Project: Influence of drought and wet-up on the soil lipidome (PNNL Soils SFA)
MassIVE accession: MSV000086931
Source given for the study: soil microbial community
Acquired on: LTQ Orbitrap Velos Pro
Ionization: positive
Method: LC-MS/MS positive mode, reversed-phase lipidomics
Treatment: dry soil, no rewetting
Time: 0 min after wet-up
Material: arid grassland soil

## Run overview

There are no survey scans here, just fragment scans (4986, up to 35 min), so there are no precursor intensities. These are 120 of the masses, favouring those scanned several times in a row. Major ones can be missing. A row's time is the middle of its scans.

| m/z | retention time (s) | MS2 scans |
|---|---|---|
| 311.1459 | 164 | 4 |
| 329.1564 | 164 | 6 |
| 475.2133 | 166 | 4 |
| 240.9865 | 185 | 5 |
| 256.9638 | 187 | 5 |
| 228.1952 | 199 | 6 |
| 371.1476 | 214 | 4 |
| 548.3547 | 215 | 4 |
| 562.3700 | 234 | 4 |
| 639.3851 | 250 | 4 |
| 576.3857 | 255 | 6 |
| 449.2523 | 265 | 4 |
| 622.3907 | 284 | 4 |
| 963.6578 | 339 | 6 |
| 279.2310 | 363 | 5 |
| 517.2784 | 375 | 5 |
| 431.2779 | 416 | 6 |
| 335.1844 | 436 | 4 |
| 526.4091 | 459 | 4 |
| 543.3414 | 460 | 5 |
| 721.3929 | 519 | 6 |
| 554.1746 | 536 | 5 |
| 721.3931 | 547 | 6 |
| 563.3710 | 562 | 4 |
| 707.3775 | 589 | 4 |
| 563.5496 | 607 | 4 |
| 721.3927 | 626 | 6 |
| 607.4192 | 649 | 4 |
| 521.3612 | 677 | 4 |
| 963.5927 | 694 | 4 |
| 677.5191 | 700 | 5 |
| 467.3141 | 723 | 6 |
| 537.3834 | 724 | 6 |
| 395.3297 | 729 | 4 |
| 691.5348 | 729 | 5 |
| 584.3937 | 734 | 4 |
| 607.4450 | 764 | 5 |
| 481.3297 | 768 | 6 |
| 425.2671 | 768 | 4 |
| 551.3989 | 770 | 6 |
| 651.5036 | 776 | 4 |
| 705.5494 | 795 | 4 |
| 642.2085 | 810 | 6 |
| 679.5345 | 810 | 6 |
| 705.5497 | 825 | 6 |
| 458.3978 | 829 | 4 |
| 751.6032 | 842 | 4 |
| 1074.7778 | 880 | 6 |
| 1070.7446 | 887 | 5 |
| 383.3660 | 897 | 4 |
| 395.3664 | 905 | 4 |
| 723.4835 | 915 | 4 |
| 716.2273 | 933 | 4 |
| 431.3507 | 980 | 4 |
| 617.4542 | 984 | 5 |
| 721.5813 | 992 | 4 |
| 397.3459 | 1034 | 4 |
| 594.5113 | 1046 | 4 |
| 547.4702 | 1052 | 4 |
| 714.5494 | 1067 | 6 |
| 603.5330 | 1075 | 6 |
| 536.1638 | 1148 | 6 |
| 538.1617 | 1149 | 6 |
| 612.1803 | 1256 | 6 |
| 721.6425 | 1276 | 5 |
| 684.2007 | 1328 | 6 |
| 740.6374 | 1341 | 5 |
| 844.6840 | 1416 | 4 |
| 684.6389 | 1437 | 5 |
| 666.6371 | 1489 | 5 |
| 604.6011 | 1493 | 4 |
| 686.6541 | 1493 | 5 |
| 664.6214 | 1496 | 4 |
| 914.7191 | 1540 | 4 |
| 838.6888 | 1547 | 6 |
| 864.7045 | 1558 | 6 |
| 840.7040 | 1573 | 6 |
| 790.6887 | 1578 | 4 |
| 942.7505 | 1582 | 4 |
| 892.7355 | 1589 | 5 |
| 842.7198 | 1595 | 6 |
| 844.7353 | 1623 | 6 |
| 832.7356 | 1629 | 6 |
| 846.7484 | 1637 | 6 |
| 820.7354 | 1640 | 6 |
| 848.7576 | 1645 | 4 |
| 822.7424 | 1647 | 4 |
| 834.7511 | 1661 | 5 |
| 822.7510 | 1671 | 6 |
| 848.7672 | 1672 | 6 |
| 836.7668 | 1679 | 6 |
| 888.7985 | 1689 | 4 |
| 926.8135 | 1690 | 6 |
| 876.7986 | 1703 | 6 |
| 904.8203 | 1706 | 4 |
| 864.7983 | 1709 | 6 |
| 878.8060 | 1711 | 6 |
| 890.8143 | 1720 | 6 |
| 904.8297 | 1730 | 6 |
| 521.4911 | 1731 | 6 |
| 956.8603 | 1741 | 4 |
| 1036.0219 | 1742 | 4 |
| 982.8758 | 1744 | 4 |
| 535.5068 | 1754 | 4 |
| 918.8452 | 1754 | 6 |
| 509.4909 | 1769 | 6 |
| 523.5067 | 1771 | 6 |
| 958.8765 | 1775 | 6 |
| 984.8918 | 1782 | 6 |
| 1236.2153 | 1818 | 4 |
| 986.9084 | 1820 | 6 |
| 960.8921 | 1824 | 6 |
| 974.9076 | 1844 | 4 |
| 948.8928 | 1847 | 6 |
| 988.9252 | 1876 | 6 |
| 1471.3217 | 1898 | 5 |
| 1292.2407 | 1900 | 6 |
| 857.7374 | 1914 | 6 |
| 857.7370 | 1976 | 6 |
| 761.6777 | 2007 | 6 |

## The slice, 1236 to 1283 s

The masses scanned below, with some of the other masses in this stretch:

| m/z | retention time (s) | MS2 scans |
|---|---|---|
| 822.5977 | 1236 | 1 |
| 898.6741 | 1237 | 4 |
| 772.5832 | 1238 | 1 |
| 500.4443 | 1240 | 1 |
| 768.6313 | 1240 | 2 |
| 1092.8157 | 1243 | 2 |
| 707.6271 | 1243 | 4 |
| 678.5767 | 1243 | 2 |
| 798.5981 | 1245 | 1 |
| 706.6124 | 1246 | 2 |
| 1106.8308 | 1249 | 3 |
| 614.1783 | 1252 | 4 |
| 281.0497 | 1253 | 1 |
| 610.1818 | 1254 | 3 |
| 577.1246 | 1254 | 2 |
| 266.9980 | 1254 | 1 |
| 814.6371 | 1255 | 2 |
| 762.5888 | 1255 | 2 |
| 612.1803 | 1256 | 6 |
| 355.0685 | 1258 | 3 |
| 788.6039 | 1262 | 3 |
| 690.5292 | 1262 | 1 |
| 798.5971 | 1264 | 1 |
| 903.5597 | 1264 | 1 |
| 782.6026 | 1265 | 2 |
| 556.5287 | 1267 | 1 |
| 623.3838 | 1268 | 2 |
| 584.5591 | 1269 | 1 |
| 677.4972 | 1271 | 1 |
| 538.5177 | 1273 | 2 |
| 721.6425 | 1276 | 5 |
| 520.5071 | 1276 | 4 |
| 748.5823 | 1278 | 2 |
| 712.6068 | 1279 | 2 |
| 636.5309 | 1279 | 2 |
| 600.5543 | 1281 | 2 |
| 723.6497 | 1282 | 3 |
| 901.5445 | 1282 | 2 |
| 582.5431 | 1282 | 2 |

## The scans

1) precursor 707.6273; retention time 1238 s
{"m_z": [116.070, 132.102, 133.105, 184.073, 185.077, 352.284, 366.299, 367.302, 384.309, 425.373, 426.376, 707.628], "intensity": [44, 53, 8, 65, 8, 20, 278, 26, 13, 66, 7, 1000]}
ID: Tentative formulas, best first: C43H83N2O5+ 0.65. Under C43H83N2O5+: assigned product ions: 425.373 C25H49N2O3+, 384.309 C22H42NO4+, 366.299 C22H40NO3+, 352.284 C21H38NO3+, 132.102 C6H14NO2+, 116.070 C5H10NO2+.

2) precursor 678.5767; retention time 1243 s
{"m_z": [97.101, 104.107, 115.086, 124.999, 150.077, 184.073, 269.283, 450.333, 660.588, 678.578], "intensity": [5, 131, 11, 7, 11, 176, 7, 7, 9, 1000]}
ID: Ion C38H81NO6P+, likely [M+H]+ of C38H80NO6P; structure open. Likely class: Glycerophospholipids.
Fragment ions: 104.107 C5H14NO+ | 184.073 C5H15NO4P+ | 450.333 C23H49NO5P+ | 678.578 C38H81NO6P+ precursor

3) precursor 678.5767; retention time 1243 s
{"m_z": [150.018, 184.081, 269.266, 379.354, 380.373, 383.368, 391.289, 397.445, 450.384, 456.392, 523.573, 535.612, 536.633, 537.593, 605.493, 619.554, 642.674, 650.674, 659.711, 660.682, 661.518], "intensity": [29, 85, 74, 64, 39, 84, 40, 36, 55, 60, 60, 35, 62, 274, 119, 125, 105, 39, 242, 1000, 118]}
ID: Composition C38H81NO6P+; not identified further. This scan alone may not settle the call.

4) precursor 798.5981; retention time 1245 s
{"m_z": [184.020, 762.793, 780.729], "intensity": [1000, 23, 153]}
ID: Best ion formula, uncertain: C45H85NO8P+.

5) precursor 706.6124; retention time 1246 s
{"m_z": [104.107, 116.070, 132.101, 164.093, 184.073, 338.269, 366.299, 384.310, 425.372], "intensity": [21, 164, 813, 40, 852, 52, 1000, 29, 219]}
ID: Fragments with one fitting formula: 132.101 C6H14NO2+, 116.070 C5H10NO2+.

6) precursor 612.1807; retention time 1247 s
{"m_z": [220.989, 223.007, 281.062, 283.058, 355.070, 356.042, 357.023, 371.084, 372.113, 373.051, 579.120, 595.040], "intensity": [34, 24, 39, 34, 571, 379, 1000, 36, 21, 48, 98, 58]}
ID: Reads as siloxane background ion. This scan alone may not settle the call.

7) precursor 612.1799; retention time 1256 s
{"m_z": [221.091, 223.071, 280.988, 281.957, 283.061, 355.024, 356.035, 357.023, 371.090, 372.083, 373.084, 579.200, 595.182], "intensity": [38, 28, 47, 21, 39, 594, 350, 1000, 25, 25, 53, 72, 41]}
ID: Reads as siloxane background ion. This scan alone may not settle the call.

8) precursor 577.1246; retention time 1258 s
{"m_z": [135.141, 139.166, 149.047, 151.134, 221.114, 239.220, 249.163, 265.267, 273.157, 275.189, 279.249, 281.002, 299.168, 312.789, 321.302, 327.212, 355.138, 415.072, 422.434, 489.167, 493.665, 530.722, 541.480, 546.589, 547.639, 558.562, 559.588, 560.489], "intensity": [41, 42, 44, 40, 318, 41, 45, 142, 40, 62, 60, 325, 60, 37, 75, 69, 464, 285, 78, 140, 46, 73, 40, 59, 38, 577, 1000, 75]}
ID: Reads as siloxane background ion. This scan alone may not settle the call.

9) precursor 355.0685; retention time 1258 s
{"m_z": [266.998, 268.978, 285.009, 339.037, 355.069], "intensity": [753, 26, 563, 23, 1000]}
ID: Reads as siloxane background ion.

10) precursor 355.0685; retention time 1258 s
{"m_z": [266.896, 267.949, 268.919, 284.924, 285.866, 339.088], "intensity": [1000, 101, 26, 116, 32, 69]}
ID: Reads as siloxane background ion. This scan alone may not settle the call.

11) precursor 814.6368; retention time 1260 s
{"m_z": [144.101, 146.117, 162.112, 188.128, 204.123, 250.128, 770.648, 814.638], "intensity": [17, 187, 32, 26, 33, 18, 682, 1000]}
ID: Losses from the precursor: CO2 to 770.648. Fragments with one fitting formula: 146.117 C7H16NO2+.

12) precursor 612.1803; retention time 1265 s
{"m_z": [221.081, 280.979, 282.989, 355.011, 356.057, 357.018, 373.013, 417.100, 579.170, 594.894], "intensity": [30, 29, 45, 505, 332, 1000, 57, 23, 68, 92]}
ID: Reads as siloxane background ion. This scan alone may not settle the call.

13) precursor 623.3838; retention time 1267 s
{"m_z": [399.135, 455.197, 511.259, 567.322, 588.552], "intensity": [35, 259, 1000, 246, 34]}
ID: Losses from the precursor: C4H8 to 567.322. Tentative formulas, best first: C38H56O5P+ 0.24.

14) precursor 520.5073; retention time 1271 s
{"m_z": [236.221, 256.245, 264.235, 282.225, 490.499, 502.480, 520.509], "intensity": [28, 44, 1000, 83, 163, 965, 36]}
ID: Composition C34H66NO2+; not identified further. This scan alone may not settle the call. Some main peaks are unassigned, so the spectrum may be mixed.

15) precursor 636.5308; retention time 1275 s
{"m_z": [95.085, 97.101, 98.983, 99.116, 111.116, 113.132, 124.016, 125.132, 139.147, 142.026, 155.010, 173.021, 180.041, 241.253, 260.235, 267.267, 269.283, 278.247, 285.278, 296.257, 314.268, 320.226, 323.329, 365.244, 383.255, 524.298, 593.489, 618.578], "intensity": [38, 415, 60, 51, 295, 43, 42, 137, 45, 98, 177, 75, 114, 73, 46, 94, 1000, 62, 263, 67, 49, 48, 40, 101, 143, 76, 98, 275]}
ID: [M+H]+ of PE O-30:0, C35H74NO6P.
Fragment ions: 97.101 C7H13+ | 98.983 H4O4P+ | 99.116 C7H15+ | 111.116 C8H15+ | 113.132 C8H17+ | 124.016 C2H7NO3P+ | 125.132 C9H17+ | 139.147 C10H19+ | 142.026 C2H9NO4P+ | 155.010 C3H8O5P+ | 173.021 C3H10O6P+ | 180.041 C5H11NO4P+ | 241.253 C16H33O+ | 260.235 C18H30N+ | 267.267 C18H35O+ | 269.283 C18H37O+ | 278.247 C18H32NO+ | 285.278 C18H37O2+ | 296.257 C18H34NO2+ | 314.268 C18H36NO3+ | 323.329 C22H43O+ | 365.244 C18H38O5P+ | 383.255 C18H40O6P+ | 593.489 C33H70O6P+ loss of C2H5N

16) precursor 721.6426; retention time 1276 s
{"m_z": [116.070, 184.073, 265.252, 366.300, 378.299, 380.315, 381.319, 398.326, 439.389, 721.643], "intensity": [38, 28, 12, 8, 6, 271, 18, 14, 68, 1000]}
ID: Tentative formulas, best first: C44H85N2O5+ 0.54. Under C44H85N2O5+: peaks explained: 439.389 C26H51N2O3+, 398.326 C23H44NO4+, 380.315 C23H42NO3+, 265.252 C18H33O+, 116.070 C5H10NO2+.

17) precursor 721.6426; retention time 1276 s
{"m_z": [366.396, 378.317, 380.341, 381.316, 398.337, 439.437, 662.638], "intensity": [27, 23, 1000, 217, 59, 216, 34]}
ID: Tentative formulas, best first: C44H85N2O5+ 0.61.

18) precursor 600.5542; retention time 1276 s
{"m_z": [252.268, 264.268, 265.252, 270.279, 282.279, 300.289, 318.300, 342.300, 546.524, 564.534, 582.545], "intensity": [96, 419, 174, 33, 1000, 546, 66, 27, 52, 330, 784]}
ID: Ion C36H74NO5+, likely [M+H]+ of C36H73NO5; structure open.
Fragment ions: 252.268 C17H34N+ | 264.268 C18H34N+ | 265.252 C18H33O+ | 282.279 C18H36NO+ | 300.289 C18H38NO2+ | 318.300 C18H40NO3+ | 546.524 C36H68NO2+ loss of 3 H2O | 564.534 C36H70NO3+ loss of 2 H2O | 582.545 C36H72NO4+ loss of H2O

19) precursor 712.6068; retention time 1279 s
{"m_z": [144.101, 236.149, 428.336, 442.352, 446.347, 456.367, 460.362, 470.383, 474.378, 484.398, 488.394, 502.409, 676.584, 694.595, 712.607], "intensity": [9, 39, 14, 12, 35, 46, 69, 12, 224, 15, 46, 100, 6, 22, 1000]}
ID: Fragments are those of a DGTS or DGTA betaine lipid. Mass fits DGTS 32:0, C42H81NO7, as [M+H]+.
Fragment ions: 144.101 C7H14NO2+ | 236.149 C10H22NO5+ | 428.336 C24H46NO5+ | 442.352 C25H48NO5+ | 446.347 C24H48NO6+ | 456.367 C26H50NO5+ | 460.362 C25H50NO6+ | 470.383 C27H52NO5+ | 474.378 C26H52NO6+ | 484.398 C28H54NO5+ | 488.394 C27H54NO6+ | 502.409 C28H56NO6+ | 694.595 C42H80NO6+ loss of H2O | 712.607 C42H82NO7+ precursor

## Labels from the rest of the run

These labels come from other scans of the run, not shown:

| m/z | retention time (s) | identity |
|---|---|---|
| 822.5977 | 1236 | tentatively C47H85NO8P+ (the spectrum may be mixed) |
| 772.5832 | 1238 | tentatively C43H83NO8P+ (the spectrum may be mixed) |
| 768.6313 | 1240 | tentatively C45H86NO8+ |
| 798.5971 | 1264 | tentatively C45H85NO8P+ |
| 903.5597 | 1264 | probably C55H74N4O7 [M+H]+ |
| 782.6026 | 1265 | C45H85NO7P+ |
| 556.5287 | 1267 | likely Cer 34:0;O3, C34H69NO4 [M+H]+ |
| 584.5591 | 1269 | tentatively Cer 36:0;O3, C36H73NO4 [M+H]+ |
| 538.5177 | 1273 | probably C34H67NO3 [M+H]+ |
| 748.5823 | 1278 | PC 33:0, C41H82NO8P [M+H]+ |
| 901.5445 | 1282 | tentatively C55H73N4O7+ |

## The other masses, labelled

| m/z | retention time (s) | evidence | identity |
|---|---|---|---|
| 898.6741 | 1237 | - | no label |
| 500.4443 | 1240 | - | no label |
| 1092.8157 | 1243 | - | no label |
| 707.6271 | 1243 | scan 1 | no label |
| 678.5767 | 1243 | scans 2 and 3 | probably C38H80NO6P [M+H]+ |
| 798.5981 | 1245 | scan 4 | tentatively C45H85NO8P+ |
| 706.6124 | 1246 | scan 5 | no label |
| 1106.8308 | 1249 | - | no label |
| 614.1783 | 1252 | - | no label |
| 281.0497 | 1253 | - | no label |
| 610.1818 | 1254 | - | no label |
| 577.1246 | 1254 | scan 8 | probably a siloxane background ion |
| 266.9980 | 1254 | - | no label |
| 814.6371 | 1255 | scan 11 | no label |
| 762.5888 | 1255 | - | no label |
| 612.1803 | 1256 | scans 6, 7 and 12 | probably a siloxane background ion |
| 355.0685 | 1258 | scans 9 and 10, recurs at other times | probably a siloxane background ion (perhaps background, or a peak's tail) |
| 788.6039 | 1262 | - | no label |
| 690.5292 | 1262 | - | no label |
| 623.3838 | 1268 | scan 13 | no label |
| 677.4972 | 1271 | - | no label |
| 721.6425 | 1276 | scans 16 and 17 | no label |
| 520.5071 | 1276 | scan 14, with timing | probably [M+H-H2O]+ of the molecule that gives 538.5177 (C34H67NO3) |
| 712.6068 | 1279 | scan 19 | DGTS 32:0, C42H81NO7 [M+H]+ |
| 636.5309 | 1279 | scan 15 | PE O-30:0, C35H74NO6P [M+H]+ |
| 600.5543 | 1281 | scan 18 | probably C36H73NO5 [M+H]+ |
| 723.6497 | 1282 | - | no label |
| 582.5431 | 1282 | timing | probably [M+H-H2O]+ of the molecule that gives 600.5543 (C36H73NO5) |

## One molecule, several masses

- At 1273 s, 2 masses probably come from one molecule, C34H67NO3: 538.5177 [M+H]+ and 520.5071 [M+H-H2O]+.
- At 1281 s, 2 masses probably come from one molecule, C36H73NO5: 600.5543 [M+H]+ and 582.5431 [M+H-H2O]+.